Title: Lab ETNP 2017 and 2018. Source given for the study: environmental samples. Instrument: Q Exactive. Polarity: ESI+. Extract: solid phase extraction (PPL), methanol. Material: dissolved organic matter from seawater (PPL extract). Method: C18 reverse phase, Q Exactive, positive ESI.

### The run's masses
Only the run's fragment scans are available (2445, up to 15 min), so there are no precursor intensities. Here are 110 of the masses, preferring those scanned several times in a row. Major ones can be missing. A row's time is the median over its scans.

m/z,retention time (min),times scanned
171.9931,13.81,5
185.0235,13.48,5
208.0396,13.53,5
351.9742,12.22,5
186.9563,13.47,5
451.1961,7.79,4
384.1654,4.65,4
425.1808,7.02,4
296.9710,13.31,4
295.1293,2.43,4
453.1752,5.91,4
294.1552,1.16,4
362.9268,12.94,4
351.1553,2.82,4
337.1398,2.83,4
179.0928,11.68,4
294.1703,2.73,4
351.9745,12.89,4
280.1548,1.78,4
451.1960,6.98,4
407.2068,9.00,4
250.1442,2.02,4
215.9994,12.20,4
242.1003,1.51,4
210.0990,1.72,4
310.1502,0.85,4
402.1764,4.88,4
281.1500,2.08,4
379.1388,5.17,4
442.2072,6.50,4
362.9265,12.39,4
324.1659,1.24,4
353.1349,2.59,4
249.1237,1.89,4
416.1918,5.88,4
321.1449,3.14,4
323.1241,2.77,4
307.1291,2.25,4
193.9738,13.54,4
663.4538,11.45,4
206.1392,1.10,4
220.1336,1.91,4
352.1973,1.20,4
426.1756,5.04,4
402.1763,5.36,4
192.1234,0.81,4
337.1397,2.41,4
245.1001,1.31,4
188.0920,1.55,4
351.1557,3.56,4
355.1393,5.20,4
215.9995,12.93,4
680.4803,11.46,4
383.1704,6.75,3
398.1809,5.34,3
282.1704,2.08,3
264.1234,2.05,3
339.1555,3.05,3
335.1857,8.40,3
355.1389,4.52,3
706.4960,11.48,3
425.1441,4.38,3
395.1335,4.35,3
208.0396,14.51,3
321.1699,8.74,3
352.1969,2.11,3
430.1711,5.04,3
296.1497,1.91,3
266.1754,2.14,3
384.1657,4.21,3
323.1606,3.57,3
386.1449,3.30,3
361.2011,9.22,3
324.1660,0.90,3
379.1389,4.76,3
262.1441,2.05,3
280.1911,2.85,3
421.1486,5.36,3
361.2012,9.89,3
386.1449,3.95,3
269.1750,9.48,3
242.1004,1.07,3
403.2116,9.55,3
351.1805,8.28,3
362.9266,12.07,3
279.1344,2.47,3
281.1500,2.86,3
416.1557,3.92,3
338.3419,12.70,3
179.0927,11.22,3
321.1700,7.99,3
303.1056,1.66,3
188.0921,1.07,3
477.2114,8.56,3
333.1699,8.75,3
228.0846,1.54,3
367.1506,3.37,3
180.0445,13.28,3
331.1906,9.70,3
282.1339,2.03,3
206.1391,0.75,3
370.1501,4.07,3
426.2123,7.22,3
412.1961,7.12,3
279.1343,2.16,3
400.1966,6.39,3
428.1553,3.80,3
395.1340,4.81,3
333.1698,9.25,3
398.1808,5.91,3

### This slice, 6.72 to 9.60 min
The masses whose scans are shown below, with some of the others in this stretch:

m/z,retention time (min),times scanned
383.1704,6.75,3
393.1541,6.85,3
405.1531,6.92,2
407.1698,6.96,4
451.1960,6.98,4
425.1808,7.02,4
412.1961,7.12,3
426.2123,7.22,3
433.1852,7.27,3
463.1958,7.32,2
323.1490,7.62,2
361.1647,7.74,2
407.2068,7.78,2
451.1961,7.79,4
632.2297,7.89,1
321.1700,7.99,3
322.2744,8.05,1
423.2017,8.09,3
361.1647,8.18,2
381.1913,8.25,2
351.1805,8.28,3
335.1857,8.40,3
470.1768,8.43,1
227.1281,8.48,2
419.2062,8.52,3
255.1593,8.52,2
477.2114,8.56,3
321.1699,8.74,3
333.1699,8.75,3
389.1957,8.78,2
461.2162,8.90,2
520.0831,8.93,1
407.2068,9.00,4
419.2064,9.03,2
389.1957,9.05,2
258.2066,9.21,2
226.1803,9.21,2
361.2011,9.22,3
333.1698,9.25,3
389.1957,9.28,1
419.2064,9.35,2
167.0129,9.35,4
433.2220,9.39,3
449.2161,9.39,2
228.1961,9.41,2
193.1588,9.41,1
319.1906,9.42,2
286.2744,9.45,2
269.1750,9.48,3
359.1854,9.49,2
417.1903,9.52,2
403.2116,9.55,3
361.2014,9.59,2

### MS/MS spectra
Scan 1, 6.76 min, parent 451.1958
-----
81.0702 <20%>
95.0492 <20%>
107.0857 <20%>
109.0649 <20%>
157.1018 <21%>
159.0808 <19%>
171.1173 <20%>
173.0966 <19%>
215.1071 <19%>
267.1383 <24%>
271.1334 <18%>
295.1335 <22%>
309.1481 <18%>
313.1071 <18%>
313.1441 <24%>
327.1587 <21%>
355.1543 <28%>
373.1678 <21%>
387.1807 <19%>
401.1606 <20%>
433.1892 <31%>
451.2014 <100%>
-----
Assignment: Ion formula C23H31O9+; adduct and structure open. A better scan would help confirm this.

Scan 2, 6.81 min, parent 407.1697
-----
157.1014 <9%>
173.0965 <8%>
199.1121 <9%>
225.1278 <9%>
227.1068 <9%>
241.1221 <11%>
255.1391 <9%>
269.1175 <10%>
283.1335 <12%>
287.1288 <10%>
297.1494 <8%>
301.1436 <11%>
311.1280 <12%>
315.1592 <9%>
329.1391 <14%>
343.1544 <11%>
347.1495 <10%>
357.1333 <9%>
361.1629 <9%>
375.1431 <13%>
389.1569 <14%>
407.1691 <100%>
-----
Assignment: C21H27O8+; most likely C21H26O8 as [M+H]+. No structure assigned.

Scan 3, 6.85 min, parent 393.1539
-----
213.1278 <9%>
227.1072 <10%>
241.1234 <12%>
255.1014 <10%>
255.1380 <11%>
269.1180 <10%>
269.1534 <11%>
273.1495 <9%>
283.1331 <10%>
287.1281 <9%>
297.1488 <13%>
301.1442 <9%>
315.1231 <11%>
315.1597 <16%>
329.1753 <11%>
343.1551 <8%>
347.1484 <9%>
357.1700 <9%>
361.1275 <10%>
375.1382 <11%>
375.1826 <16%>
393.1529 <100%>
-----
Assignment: C20H25O8+; most likely C20H24O8 as [M+H]+. No structure assigned.

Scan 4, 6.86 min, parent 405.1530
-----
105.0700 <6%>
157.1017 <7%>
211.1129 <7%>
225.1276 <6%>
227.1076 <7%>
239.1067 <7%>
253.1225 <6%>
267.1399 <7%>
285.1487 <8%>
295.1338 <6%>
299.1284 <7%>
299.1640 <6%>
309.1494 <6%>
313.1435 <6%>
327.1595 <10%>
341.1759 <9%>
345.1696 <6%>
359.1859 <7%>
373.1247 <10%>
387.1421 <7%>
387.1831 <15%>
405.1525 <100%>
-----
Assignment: Tentative composition C19H26NaO8+. This ion alone may not settle the call.

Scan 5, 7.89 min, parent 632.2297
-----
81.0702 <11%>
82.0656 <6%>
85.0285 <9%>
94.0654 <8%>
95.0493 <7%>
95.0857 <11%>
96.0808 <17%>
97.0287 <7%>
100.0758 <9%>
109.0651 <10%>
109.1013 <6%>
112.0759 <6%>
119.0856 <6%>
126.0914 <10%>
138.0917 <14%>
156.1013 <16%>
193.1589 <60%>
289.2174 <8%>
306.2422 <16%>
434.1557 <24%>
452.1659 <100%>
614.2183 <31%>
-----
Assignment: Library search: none. Candidate ion formulas, none certain: C38H34NO8+, score 0.59. Mass differences fit H2O to 614.2183, C6H12O6 to 452.1659. Small ions: 138.0917 C8H12NO+, 126.0914 C7H12NO+, 96.0808 C6H10N+, 95.0857 C7H11+, 81.0702 C6H9+.

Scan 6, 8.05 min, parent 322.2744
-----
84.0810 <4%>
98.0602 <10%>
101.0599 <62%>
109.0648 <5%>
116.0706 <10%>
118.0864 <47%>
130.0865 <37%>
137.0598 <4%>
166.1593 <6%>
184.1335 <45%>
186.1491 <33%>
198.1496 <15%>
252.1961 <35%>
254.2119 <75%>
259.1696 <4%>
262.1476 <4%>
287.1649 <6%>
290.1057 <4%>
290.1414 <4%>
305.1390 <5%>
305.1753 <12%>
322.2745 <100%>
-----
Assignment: C20H36NO2+; most likely C20H35NO2 as [M+H]+. No structure assigned.

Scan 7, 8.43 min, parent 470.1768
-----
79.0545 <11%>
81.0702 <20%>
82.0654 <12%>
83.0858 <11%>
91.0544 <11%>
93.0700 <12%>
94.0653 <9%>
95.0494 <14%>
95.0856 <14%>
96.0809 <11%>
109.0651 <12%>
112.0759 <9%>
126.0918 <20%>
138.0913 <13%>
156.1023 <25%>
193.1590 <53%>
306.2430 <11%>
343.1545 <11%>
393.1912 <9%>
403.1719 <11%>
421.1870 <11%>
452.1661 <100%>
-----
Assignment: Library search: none. Candidate ion formulas, none certain: C20H28N3O10+, score 0.81; C23H33ClNO5S+, score 0.17. Top candidate: [M+H]+ of C20H27N3O10. Mass differences fit H2O to 452.1661. Small ions: 156.1023 C8H14NO2+, 126.0918 C7H12NO+, 95.0856 C7H11+, 95.0494 C6H7O+, 81.0702 C6H9+.

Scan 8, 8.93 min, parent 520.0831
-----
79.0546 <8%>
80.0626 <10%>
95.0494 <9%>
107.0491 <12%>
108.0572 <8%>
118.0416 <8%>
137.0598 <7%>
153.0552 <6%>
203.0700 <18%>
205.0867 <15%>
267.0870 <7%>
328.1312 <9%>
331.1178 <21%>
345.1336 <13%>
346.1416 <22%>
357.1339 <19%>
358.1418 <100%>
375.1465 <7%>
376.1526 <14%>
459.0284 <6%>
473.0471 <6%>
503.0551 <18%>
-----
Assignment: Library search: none. No formula scored well. Small ions: 153.0552 C8H9O3+, 137.0598 C8H9O2+, 107.0491 C7H7O+, 95.0494 C6H7O+, 79.0546 C6H7+.

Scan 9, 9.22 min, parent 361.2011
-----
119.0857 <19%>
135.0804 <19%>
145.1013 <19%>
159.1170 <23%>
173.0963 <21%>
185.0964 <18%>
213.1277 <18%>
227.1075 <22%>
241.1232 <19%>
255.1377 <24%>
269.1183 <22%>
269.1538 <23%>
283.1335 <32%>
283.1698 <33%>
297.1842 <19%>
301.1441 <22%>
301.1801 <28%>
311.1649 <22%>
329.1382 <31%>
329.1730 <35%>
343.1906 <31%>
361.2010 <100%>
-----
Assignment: Ion formula C21H29O5+; adduct and structure open.

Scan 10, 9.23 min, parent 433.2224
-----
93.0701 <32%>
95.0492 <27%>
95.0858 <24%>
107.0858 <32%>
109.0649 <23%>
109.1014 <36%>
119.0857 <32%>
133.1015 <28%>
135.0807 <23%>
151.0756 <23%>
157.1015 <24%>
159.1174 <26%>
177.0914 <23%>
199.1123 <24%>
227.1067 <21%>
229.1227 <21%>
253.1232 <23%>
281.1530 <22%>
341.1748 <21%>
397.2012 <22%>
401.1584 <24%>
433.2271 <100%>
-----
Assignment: C24H33O7+; most likely C24H32O7 as [M+H]+. No structure assigned.
Possible structures for C24H32O7 [M+H]+ (probability):
0.07 Atranone T, CC1=CCC2=C(C(C)C)C(O)C(=O)OC2(C)CCC(C)=C2OC(=O)C3C2C1OC3(C)O
0.03 Atranone F, CC(=O)OC1C(C)=CCC2C(C(C)C)=CC(=O)OC2(C)CCC(C)=C2OC(=O)CC21O
0.90 something else

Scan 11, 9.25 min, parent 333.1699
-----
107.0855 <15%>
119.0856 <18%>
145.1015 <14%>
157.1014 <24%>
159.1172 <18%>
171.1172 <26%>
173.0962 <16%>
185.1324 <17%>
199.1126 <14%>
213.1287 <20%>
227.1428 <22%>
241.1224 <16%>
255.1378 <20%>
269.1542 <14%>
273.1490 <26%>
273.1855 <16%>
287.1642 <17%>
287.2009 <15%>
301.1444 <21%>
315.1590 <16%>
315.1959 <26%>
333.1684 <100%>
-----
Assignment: Ion formula C19H25O5+; adduct and structure open.

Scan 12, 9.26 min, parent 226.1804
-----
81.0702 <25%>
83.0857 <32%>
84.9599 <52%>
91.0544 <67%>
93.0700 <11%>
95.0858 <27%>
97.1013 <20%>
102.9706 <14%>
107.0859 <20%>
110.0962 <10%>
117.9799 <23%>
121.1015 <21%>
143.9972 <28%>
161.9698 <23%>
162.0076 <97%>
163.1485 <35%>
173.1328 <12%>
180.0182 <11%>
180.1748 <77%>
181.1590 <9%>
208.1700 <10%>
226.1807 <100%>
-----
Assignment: Ion formula C13H24NO2+; adduct and structure open.
Possible structures (probability):
0.07 13-amino-13-oxotridecanoic acid, NC(=O)CCCCCCCCCCCC(=O)O as [M+H-H2O]+ (in silico)
0.04 12-cyanododecanoic acid, N#CCCCCCCCCCCCC(=O)O as [M+H]+
0.89 something else

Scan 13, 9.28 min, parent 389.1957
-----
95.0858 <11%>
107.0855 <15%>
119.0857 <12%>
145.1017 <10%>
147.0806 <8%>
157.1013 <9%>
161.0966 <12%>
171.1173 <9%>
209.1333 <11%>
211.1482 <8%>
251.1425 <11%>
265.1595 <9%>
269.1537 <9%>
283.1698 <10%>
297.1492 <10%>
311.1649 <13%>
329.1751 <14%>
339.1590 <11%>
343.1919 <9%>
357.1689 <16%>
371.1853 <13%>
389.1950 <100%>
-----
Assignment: Ion formula C22H29O6+; adduct and structure open.

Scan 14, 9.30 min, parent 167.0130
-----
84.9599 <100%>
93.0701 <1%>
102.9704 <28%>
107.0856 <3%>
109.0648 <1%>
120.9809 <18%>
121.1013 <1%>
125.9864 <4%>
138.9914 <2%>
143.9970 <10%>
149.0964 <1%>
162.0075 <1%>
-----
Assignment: Reads as inorganic or metal-containing ion.

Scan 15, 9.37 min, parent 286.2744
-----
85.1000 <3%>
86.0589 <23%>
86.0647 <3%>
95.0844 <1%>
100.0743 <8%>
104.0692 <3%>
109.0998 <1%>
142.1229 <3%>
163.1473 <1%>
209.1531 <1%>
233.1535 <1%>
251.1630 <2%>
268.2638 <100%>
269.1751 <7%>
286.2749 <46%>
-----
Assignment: Ion formula C17H36NO2+; adduct and structure open. A better scan would help confirm this.

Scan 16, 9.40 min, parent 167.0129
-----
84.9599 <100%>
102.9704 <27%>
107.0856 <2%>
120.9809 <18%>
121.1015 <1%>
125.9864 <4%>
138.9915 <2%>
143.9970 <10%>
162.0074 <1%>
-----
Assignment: Reads as inorganic or metal-containing ion.

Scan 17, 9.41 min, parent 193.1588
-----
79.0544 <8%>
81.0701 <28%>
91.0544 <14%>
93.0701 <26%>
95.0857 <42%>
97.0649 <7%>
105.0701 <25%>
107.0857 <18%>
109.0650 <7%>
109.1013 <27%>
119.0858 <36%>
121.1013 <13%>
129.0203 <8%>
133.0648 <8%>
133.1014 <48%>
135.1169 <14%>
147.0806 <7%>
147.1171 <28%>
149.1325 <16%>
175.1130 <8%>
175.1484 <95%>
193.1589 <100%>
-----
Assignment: Ion formula C13H21O+; adduct and structure open. May be an in-source fragment.

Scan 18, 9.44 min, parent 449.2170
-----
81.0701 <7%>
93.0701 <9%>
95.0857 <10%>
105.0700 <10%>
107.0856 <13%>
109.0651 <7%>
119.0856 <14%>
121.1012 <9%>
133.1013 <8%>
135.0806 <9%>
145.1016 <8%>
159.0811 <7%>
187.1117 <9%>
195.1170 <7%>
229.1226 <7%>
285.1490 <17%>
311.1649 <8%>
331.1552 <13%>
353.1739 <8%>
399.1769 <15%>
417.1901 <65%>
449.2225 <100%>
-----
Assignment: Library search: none. No formula scored well. Mass differences fit CH4O to 417.1901. Small ions: 121.1012 C9H13+, 119.0856 C9H11+, 107.0856 C8H11+, 105.0700 C8H9+, 95.0857 C7H11+.

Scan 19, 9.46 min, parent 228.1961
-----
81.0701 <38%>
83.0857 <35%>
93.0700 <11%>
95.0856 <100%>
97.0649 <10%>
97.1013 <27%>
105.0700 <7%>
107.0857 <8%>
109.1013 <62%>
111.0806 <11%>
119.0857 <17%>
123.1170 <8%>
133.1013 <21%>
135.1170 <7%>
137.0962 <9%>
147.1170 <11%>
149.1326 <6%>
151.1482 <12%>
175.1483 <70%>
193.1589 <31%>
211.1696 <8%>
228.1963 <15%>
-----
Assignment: Ion formula C13H26NO2+; adduct and structure open. Likely class: Fatty Acyls.

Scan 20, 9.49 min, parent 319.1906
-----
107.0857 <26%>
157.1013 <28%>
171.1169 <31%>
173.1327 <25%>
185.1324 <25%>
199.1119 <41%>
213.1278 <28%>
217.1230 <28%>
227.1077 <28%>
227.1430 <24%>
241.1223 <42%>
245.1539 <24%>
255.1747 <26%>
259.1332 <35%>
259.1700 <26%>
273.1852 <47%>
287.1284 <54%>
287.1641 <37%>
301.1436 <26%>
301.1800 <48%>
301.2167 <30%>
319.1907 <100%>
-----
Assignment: Ion formula C19H27O4+; adduct and structure open.

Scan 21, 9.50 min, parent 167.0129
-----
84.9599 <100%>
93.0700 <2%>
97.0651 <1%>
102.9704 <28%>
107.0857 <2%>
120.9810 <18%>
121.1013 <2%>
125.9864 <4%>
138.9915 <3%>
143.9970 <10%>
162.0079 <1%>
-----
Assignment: Reads as inorganic or metal-containing ion.

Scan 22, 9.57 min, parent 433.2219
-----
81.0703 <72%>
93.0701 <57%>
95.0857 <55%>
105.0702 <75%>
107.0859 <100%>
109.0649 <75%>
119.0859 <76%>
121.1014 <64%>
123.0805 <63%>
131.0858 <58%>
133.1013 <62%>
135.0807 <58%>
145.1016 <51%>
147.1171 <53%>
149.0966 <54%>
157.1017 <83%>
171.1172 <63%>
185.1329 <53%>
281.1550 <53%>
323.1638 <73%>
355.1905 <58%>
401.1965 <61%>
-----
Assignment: Ion formula C24H33O7+; adduct and structure open.

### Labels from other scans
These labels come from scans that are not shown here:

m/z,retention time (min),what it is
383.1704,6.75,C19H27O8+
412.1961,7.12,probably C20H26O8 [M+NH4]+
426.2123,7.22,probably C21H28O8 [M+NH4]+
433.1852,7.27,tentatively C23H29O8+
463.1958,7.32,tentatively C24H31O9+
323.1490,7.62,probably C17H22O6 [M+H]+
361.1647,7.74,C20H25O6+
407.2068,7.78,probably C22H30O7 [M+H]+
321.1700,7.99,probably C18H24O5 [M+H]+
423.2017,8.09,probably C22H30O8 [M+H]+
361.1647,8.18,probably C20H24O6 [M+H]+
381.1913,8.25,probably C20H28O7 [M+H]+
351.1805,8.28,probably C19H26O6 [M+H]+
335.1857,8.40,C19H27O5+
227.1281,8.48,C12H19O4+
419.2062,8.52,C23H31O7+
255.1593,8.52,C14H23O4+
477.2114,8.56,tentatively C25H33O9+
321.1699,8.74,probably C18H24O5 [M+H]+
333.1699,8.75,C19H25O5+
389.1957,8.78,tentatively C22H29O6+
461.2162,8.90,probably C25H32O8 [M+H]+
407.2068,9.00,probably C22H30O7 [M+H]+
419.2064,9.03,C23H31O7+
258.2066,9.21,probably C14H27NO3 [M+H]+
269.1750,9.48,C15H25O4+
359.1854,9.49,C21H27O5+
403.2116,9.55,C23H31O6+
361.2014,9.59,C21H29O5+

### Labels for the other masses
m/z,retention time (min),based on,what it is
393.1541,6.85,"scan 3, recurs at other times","probably C20H24O8 [M+H]+ (perhaps background, or a peak's tail)"
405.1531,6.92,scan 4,tentatively C19H26NaO8+
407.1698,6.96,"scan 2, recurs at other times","probably C21H26O8 [M+H]+ (perhaps background, or a peak's tail)"
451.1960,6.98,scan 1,probably C23H31O9+
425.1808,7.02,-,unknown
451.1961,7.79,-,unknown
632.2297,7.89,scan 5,unknown
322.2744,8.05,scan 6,probably C20H35NO2 [M+H]+
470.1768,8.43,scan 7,unknown
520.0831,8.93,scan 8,unknown
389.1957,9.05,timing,probably [M+H-H2O]+ of the molecule that gives 407.2068 (C22H30O7)
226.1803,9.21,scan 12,C13H24NO2+
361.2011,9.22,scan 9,C21H29O5+
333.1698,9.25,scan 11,C19H25O5+
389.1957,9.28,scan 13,C22H29O6+
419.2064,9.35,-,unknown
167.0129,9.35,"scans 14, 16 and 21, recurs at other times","probably an inorganic or metal-containing ion (perhaps background, or a peak's tail)"
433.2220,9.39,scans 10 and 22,probably C24H32O7 [M+H]+
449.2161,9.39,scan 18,unknown
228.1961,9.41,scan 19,C13H26NO2+
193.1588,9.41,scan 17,C13H21O+
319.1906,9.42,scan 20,C19H27O4+
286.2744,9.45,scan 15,probably C17H36NO2+
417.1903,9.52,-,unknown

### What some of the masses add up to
- At 9.00 min, 2 masses probably come from one molecule, C22H30O7: 407.2068 [M+H]+ and 389.1957 [M+H-H2O]+.